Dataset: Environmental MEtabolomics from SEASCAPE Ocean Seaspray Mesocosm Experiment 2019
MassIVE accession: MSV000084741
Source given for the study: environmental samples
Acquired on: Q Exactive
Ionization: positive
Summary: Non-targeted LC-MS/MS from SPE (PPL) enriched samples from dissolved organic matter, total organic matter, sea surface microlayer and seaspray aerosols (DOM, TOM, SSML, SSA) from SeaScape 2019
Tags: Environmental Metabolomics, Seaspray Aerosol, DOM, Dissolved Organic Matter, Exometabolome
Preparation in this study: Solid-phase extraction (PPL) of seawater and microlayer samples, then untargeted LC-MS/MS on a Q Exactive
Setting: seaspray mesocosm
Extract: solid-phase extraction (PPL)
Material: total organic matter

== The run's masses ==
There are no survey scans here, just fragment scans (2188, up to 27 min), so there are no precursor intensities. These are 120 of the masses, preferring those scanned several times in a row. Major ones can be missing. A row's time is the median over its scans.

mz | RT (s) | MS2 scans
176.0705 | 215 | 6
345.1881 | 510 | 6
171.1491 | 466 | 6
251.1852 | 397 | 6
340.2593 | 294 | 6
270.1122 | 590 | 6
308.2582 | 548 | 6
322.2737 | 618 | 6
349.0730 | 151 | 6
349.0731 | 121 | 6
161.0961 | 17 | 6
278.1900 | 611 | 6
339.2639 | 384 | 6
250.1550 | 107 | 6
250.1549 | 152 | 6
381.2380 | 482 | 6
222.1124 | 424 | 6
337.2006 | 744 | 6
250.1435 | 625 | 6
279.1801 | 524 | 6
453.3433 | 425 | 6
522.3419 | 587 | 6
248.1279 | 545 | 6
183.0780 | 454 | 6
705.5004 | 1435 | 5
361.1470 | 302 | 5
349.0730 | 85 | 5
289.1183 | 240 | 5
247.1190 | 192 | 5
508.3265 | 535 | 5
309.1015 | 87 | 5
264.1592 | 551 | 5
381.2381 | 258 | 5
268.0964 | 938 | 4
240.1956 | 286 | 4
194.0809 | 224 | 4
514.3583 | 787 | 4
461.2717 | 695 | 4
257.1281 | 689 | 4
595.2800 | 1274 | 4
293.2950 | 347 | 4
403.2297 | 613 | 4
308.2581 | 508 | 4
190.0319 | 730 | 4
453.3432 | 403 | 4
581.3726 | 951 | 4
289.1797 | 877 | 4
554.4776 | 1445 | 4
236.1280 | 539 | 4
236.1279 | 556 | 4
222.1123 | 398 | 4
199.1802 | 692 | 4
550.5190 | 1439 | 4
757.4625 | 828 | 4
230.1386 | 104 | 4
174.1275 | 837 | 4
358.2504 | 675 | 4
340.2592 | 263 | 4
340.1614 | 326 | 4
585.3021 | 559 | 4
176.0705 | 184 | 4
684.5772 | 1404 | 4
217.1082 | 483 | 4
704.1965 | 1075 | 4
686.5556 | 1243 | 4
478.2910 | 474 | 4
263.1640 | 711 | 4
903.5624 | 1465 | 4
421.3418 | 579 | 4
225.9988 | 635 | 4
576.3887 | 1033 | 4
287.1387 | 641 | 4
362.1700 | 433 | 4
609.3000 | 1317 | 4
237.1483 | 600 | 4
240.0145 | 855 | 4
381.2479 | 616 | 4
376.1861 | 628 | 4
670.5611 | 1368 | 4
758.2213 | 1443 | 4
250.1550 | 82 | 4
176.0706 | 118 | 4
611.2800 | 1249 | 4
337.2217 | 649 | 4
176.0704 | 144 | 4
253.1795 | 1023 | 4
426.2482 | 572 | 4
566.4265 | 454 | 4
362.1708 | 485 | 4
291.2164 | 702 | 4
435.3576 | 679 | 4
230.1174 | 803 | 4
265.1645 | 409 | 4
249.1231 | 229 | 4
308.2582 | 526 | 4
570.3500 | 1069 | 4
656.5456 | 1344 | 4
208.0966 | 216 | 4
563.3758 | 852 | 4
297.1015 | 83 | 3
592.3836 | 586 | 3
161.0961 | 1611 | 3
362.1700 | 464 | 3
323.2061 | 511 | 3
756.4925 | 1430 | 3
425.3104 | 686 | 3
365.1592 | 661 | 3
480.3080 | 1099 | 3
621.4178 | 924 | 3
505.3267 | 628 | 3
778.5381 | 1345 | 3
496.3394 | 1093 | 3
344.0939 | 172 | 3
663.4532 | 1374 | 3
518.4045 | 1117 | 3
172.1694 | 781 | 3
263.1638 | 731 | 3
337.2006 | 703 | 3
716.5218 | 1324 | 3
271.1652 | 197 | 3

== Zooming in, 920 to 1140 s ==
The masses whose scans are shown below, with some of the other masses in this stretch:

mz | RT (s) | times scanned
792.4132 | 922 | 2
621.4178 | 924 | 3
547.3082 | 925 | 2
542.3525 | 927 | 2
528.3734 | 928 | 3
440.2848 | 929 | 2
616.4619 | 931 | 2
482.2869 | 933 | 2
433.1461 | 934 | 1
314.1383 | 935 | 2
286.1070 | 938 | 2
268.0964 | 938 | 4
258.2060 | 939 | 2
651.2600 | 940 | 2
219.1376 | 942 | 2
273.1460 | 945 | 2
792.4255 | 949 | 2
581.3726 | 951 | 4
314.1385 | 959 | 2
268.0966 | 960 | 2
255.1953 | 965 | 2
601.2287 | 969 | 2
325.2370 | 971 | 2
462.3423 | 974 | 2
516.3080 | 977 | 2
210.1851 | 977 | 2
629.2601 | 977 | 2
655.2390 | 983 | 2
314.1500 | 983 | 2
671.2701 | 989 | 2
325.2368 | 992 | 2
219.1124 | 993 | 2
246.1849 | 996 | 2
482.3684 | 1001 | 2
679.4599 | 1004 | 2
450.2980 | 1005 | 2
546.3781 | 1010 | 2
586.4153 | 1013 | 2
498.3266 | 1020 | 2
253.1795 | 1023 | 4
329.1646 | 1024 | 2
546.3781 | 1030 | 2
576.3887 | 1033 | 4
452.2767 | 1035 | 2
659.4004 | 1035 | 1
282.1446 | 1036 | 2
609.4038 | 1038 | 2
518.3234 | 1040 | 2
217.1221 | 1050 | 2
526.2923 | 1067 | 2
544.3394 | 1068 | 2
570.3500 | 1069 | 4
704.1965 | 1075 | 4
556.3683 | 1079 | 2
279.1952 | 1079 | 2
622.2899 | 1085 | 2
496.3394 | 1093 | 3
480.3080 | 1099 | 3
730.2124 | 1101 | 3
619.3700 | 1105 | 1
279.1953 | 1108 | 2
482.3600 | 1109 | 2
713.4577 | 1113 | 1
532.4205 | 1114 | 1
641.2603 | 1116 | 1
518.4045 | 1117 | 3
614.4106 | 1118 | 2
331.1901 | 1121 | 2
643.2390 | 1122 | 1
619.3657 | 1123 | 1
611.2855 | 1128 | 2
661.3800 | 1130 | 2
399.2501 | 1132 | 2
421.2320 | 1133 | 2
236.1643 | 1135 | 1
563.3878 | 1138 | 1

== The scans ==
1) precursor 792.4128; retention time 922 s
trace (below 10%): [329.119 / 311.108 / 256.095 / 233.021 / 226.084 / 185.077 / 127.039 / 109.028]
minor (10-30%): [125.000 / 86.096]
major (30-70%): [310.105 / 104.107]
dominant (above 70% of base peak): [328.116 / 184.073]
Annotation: By mass alone: 127.039 C6H7O3+, 104.107 C5H14NO+, 86.096 C5H12N+. Commonly read as 104.107 (choline), though other structures fit. No confident formula. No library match.

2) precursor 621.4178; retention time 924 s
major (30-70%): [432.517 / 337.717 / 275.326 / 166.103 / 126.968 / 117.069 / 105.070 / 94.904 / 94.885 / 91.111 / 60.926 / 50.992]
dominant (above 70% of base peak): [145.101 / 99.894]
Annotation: Composition C30H62NaO11+; not identified further. This ion alone may not settle the call.

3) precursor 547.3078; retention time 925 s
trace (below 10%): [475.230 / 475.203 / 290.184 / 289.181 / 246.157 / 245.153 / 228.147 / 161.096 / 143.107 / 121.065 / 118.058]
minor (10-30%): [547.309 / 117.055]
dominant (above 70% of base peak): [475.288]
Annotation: Likely formula C25H48O11 ([M+Na]+, ion C25H48NaO11+). This ion alone may not settle the call. Estimated probability 0.89.
Peak formulas, by exact mass: 547.309 C25H48NaO11+ precursor | 475.288 C22H44NaO9+ loss of C3H4O2 | 117.055 C5H9O3+

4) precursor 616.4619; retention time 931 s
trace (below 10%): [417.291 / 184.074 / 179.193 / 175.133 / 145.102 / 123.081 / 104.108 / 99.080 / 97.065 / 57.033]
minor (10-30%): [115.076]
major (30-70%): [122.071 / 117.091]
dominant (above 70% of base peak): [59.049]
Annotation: [M+NH4]+ of C30H62O11, probably PPG (10), CC(O)COC(C)COC(C)COC(C)COC(C)COC(C)COC(C)COC(C)COC(C)COC(C)CO. Estimated probability 0.76. Class: Organooxygen compounds.
Peak formulas, by exact mass: 175.133 C9H19O3+ | 145.102 C11H13+ | 123.081 C8H11O+ | 117.091 C6H13O2+ | 115.076 C6H11O2+ | 99.080 C6H11O+ | 97.065 C6H9O+ | 59.049 C3H7O+ | 57.033 C3H5O+
Possible structures for C30H62O11 [M+NH4]+ (probability): PPG (10), CC(O)COC(C)COC(C)COC(C)COC(C)COC(C)COC(C)COC(C)COC(C)COC(C)CO 76% | CC(O)COC(C)COC(C)COC(C)COC(C)COCC(C)OCC(C)OCC(C)OCC(C)OCC(C)O 6% | something else 18%

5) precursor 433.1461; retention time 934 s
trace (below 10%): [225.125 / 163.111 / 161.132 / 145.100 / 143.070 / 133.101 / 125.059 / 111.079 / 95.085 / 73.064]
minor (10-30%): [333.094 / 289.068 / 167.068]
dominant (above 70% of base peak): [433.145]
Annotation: Best ion formula, uncertain: C20H26NaO9+. Estimated probability 0.61.
Peak formulas, by exact mass: 433.145 C20H26NaO9+ precursor | 333.094 C15H18NaO7+ | 289.068 C13H14NaO6+ | 225.125 C14H18NaO+ | 167.068 C7H12NaO3+ | 163.111 C11H15O+ | 161.132 C12H17+ | 145.100 C11H13+ | 143.070 C7H11O3+ | 133.101 C10H13+ | 125.059 C7H9O2+ | 111.079 C5H12NaO+ | 95.085 C7H11+ | 73.064 C4H9O+

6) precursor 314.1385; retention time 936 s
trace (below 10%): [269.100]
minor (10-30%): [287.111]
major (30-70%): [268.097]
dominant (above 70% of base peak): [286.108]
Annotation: [M+H]+ of C18H19NO4, probably Coumarin 314, CCOC(=O)c1cc2cc3c4c(c2oc1=O)CCCN4CCC3. Estimated probability 0.86. Class: Coumarins and derivatives.
Peak formulas, by exact mass: 286.108 C16H16NO4+ loss of C2H4 | 268.097 C16H14NO3+ loss of C2H6O
Possible structures for C18H19NO4 [M+H]+ (probability): Coumarin 314, CCOC(=O)c1cc2cc3c4c(c2oc1=O)CCCN4CCC3 86% | something else 14%

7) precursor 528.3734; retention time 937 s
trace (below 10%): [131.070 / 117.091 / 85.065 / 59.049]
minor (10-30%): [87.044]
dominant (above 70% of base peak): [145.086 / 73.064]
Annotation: Likely formula C25H50O10 ([M+NH4]+, ion C25H54NO10+). Estimated probability 0.84.
Peak formulas, by exact mass: 145.086 C7H13O3+ | 87.044 C4H7O2+ | 73.064 C4H9O+

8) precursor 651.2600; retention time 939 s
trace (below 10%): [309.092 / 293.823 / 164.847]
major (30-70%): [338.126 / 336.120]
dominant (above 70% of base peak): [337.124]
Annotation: Formula candidates: C27H43N2O16+ 0.19. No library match.

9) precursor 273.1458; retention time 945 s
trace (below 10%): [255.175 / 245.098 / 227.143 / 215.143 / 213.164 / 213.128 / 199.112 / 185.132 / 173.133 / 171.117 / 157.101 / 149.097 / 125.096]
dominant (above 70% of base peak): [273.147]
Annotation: Likely formula C15H22O3 ([M+Na]+, ion C15H22NaO3+). This ion alone may not settle the call. Estimated probability 0.89.
Peak formulas, by exact mass: 273.147 C15H22NaO3+ precursor | 215.143 C15H19O+ | 213.128 C15H17O+ | 199.112 C14H15O+ | 185.132 C14H17+ | 173.133 C13H17+ | 171.117 C13H15+ | 157.101 C12H13+ | 149.097 C10H13O+ | 125.096 C8H13O+

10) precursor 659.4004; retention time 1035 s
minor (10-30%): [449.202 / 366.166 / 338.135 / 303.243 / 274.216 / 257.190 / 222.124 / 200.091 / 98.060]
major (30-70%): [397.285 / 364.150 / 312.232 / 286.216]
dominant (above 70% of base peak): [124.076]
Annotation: By mass alone: 124.076 C7H10NO+, 98.060 C5H8NO+. Formula candidates: C35H55N4O8+ 0.19. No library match.

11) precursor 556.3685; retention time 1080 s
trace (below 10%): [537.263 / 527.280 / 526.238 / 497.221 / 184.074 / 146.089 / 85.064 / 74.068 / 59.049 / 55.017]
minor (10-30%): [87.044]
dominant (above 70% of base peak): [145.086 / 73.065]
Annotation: Likely formula C26H50O11 ([M+NH4]+, ion C26H54NO11+). Estimated probability 0.74.
Peak formulas, by exact mass: 145.086 C7H13O3+ | 87.044 C4H7O2+ | 73.065 C4H9O+

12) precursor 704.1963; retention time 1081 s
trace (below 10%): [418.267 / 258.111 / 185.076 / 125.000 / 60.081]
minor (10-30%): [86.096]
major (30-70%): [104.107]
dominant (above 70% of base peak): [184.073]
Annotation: By mass alone: 104.107 C5H14NO+, 86.096 C5H12N+. Commonly read as 104.107 (choline), though other structures fit. No confident formula. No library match.

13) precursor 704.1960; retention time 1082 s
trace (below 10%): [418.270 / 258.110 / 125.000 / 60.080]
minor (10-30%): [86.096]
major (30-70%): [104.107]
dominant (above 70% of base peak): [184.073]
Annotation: By mass alone: 104.107 C5H14NO+, 86.096 C5H12N+. Commonly read as 104.107 (choline), though other structures fit. No confident formula. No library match.

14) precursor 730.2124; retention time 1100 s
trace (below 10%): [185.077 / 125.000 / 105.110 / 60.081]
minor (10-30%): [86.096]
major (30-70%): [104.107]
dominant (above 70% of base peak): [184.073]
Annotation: By mass alone: 104.107 C5H14NO+, 86.096 C5H12N+. Commonly read as 104.107 (choline), though other structures fit. No confident formula. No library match.

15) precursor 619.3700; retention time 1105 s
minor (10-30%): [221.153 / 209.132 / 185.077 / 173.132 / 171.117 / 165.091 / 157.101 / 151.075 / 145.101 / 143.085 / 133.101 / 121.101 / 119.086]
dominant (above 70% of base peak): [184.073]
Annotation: By mass alone: 173.132 C13H17+, 171.117 C13H15+, 157.101 C12H13+, 151.075 C9H11O2+, 145.101 C11H13+, 143.085 C11H11+, 133.101 C10H13+, 121.101 C9H13+, 119.086 C9H11+. Formula candidates: C32H51N4O8+ 0.15. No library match.

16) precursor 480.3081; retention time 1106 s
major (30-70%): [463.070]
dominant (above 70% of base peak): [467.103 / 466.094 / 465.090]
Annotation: Composition C23H47NO7P+; not identified further. A better scan would help confirm this.

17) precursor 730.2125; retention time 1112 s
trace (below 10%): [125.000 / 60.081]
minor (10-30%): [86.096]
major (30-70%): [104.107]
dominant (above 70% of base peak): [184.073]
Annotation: By mass alone: 104.107 C5H14NO+, 86.096 C5H12N+. Commonly read as 104.107 (choline), though other structures fit. No confident formula. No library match.

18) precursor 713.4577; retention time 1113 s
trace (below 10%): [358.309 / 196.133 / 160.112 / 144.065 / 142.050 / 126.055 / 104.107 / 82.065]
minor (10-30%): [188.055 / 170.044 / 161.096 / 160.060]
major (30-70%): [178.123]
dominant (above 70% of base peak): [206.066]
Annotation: Best ion formula, uncertain: C37H65N2O11+. Estimated probability 0.79.
Peak formulas, by exact mass: 358.309 C24H40NO+ | 206.066 C7H12NO6+ | 196.133 C11H18NO2+ | 188.055 C7H10NO5+ | 178.123 C11H16NO+ | 170.044 C7H8NO4+ | 161.096 C11H13O+ | 160.112 C11H14N+ | 160.060 C6H10NO4+ | 144.065 C6H10NO3+ | 142.050 C6H8NO3+ | 126.055 C6H8NO2+ | 104.107 C5H14NO+ | 82.065 C5H8N+

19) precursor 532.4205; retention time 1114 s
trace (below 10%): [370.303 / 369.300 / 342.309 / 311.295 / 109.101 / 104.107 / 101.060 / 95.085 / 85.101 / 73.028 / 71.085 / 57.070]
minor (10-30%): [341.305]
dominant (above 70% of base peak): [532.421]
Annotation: Formula candidates: C29H58NO7+ 0.79. Under C29H58NO7+: fragments: 369.300 C22H41O4+, 341.305 C21H41O3+, 311.295 C20H39O2+, 109.101 C8H13+, 101.060 C5H9O2+, 95.085 C7H11+, 85.101 C6H13+, 73.028 C3H5O2+, 71.085 C5H11+, 57.070 C4H9+. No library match.

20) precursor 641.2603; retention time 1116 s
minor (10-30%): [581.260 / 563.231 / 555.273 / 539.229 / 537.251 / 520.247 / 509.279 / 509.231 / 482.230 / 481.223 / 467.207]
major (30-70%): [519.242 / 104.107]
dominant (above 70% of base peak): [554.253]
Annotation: Likely formula C35H36N4O8 ([M+H]+, ion C35H37N4O8+). A better scan would help confirm this. Estimated probability 0.71.
Peak formulas, by exact mass: 555.273 C33H37N3O5+• | 554.253 C34H36NO6+ loss of CHN3O2 | 539.229 C31H31N4O5+ | 519.242 C34H33NO4+• | 509.279 C33H37N2O3+ | 509.231 C33H33O5+ | 104.107 C5H14NO+

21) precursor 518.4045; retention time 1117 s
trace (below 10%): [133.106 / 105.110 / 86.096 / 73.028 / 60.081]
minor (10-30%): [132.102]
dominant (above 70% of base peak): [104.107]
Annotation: Tentatively LDGCC 18:0, CCCCCCCCCCCCCCCCCC(=O)OCC(O)COC(OCC[N+](C)(C)C)C(=O)[O-] or a related isomer (C28H55NO7, [M+H]+). Estimated probability 0.63.
Peak formulas, by exact mass: 132.102 C6H14NO2+ | 104.107 C5H14NO+

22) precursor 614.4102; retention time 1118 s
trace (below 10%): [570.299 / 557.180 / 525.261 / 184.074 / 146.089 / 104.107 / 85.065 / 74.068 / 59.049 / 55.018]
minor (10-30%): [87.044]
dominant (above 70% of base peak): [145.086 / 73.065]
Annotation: Likely formula C29H56O12 ([M+NH4]+, ion C29H60NO12+). Estimated probability 0.78.
Peak formulas, by exact mass: 145.086 C7H13O3+ | 87.044 C4H7O2+ | 73.065 C4H9O+

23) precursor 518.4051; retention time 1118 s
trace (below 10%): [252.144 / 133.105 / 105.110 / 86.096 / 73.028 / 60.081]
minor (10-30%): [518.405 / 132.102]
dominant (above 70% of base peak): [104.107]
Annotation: Tentatively LDGCC 18:0, CCCCCCCCCCCCCCCCCC(=O)OCC(O)COC(OCC[N+](C)(C)C)C(=O)[O-] or a related isomer (C28H55NO7, [M+H]+). Estimated probability 0.63.
Peak formulas, by exact mass: 518.405 C28H56NO7+ precursor | 132.102 C6H14NO2+ | 104.107 C5H14NO+

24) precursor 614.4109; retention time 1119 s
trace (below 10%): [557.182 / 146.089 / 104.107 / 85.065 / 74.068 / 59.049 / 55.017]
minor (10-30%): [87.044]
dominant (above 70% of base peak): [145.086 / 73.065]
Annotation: Likely formula C29H56O12 ([M+NH4]+, ion C29H60NO12+). Estimated probability 0.78.
Peak formulas, by exact mass: 145.086 C7H13O3+ | 87.044 C4H7O2+ | 73.065 C4H9O+

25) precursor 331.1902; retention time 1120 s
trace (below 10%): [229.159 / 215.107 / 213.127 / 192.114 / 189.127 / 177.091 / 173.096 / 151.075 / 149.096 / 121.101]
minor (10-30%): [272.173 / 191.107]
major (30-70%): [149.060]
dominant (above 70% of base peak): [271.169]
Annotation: Likely formula C20H26O4 ([M+H]+, ion C20H27O4+). Estimated probability 0.84.
Peak formulas, by exact mass: 271.169 C18H23O2+ loss of C2H4O2 | 229.159 C16H21O+ | 191.107 C12H15O2+ | 177.091 C11H13O2+ | 149.096 C10H13O+ | 149.060 C9H9O2+ | 121.101 C9H13+

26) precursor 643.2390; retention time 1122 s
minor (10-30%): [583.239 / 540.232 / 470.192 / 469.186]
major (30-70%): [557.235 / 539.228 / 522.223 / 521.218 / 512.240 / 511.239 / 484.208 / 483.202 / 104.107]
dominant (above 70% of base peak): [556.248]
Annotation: Best ion formula, uncertain: C34H35N4O9+. A better scan would help confirm this.

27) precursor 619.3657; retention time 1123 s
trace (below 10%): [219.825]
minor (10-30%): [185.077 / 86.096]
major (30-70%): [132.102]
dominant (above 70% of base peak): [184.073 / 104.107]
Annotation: Elutes with scan 22, and together they fit one molecule, C29H56O12, as [M+NH4]+ there and [M+Na]+ here. From this scan alone: By mass alone: 132.102 C6H14NO2+, 104.107 C5H14NO+, 86.096 C5H12N+. Commonly read as 104.107 (choline), though other structures fit. No confident formula. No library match.

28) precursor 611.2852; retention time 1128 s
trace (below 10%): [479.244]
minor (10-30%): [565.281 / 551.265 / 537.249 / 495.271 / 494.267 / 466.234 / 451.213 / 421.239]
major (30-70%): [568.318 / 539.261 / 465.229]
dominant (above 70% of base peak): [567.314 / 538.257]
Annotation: Likely formula C35H38N4O6 ([M+H]+, ion C35H39N4O6+). Estimated probability 0.85. Class: Tetrapyrroles and derivatives.
Peak formulas, by exact mass: 565.281 C34H37N4O4+ loss of CH2O2 | 551.265 C33H35N4O4+ loss of C2H4O2 | 537.249 C32H33N4O4+ loss of C3H6O2 | 479.244 C30H31N4O2+ | 466.234 C26H32N3O5+ | 465.229 C29H29N4O2+ | 421.239 C28H29N4+

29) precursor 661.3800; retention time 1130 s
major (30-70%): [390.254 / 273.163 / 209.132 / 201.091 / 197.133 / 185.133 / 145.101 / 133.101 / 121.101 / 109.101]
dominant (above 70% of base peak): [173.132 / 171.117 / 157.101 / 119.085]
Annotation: By mass alone: 173.132 C13H17+, 171.117 C13H15+, 157.101 C12H13+, 145.101 C11H13+, 133.101 C10H13+, 121.101 C9H13+, 119.085 C9H11+, 109.101 C8H13+. No confident formula. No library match.

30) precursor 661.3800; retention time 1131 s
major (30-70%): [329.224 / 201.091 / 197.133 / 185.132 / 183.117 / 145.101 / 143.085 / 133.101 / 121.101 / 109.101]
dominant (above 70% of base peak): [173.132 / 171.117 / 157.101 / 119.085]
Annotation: By mass alone: 173.132 C13H17+, 171.117 C13H15+, 157.101 C12H13+, 145.101 C11H13+, 143.085 C11H11+, 133.101 C10H13+, 121.101 C9H13+, 119.085 C9H11+, 109.101 C8H13+. No confident formula. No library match.

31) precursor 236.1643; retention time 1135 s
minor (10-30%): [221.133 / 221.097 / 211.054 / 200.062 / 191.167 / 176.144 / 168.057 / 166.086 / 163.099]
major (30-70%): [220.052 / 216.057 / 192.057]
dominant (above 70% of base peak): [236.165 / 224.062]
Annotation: Composition C14H22NO2+; not identified further. A better scan would help confirm this.

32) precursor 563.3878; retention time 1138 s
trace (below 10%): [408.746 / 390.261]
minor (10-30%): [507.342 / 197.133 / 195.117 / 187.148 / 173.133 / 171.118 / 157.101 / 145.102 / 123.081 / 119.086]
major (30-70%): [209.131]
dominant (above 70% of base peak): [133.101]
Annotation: Best ion formula, uncertain: C40H51O2+. Estimated probability 0.89.
Peak formulas, by exact mass: 209.131 C16H17+ | 197.133 C15H17+ | 195.117 C15H15+ | 187.148 C14H19+ | 173.133 C13H17+ | 171.118 C13H15+ | 157.101 C12H13+ | 145.102 C11H13+ | 133.101 C10H13+ | 123.081 C8H11O+ | 119.086 C9H11+

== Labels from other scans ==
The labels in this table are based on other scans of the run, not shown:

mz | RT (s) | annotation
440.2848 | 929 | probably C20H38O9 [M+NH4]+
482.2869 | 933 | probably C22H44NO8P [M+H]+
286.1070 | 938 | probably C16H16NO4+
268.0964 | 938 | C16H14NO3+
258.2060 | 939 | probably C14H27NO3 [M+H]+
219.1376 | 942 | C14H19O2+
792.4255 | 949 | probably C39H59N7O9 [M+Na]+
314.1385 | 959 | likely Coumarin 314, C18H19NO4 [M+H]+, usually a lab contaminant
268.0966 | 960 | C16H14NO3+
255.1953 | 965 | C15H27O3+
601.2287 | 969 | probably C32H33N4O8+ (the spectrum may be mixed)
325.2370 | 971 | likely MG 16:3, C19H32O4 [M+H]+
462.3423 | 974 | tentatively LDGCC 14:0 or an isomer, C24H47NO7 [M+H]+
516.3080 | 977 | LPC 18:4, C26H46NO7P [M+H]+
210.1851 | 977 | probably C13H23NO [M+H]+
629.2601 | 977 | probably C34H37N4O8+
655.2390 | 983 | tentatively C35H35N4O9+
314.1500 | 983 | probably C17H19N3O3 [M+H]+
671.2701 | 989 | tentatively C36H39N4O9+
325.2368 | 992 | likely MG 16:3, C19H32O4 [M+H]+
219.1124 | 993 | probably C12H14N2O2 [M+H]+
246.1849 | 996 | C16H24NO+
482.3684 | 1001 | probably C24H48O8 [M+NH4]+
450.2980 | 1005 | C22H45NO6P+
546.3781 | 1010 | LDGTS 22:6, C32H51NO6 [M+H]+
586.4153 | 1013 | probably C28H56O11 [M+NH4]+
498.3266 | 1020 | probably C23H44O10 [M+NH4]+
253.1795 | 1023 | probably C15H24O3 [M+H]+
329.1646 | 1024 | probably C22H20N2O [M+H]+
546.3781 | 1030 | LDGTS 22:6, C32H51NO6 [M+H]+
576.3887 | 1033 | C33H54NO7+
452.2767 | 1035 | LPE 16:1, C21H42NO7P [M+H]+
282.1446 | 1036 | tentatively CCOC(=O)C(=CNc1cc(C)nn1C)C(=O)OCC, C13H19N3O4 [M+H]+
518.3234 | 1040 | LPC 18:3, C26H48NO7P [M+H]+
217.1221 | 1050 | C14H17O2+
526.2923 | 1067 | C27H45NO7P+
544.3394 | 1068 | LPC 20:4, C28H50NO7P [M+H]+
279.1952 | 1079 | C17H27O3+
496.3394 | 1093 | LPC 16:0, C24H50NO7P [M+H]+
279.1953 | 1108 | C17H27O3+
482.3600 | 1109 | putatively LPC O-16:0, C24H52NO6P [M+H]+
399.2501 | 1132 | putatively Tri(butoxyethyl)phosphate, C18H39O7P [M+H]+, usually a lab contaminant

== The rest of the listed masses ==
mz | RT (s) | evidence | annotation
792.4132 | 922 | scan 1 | unlabelled
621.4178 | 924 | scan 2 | probably C30H62NaO11+
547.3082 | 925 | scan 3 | probably C25H48O11 [M+Na]+
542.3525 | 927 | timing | probably [M+NH4]+ of the molecule that gives 547.3082 (C25H48O11)
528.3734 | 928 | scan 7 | probably C25H50O10 [M+NH4]+
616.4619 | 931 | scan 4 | likely PPG (10), C30H62O11 [M+NH4]+, usually a lab contaminant
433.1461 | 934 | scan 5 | tentatively C20H26NaO9+
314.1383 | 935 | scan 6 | likely Coumarin 314, C18H19NO4 [M+H]+, usually a lab contaminant
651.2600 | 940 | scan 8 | unlabelled
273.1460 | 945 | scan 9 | probably C15H22O3 [M+Na]+
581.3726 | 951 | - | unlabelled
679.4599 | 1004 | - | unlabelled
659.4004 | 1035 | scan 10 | unlabelled
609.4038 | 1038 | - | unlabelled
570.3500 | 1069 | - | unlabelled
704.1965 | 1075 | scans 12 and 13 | unlabelled
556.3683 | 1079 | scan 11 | probably C26H50O11 [M+NH4]+
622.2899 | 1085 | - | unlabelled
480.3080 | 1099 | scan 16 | probably C23H47NO7P+
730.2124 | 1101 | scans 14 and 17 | unlabelled
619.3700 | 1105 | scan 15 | unlabelled
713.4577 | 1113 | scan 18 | tentatively C37H65N2O11+
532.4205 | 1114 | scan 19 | unlabelled
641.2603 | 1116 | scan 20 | probably C35H36N4O8 [M+H]+
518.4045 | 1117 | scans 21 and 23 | tentatively LDGCC 18:0 or an isomer, C28H55NO7 [M+H]+
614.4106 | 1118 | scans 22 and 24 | probably C29H56O12 [M+NH4]+
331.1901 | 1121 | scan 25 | probably C20H26O4 [M+H]+
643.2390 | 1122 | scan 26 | tentatively C34H35N4O9+
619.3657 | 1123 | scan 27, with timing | probably [M+Na]+ of the molecule that gives 614.4106 (C29H56O12)
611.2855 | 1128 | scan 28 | probably C35H38N4O6 [M+H]+
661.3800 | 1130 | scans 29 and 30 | unlabelled
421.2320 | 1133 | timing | probably [M+Na]+ of the molecule that gives 399.2501 (putatively Tri(butoxyethyl)phosphate), usually a lab contaminant
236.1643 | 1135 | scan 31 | probably C14H22NO2+
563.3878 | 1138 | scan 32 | tentatively C40H51O2+

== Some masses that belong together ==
- At 925 s, 2 masses probably come from one molecule, C25H48O11: 547.3082 [M+Na]+ and 542.3525 [M+NH4]+.
- At 1118 s, 2 masses probably come from one molecule, C29H56O12: 614.4106 [M+NH4]+ and 619.3657 [M+Na]+.
- At 1132 s, 2 masses probably come from one molecule, putatively Tri(butoxyethyl)phosphate (C18H39O7P), usually a lab contaminant: 399.2501 [M+H]+ and 421.2320 [M+Na]+.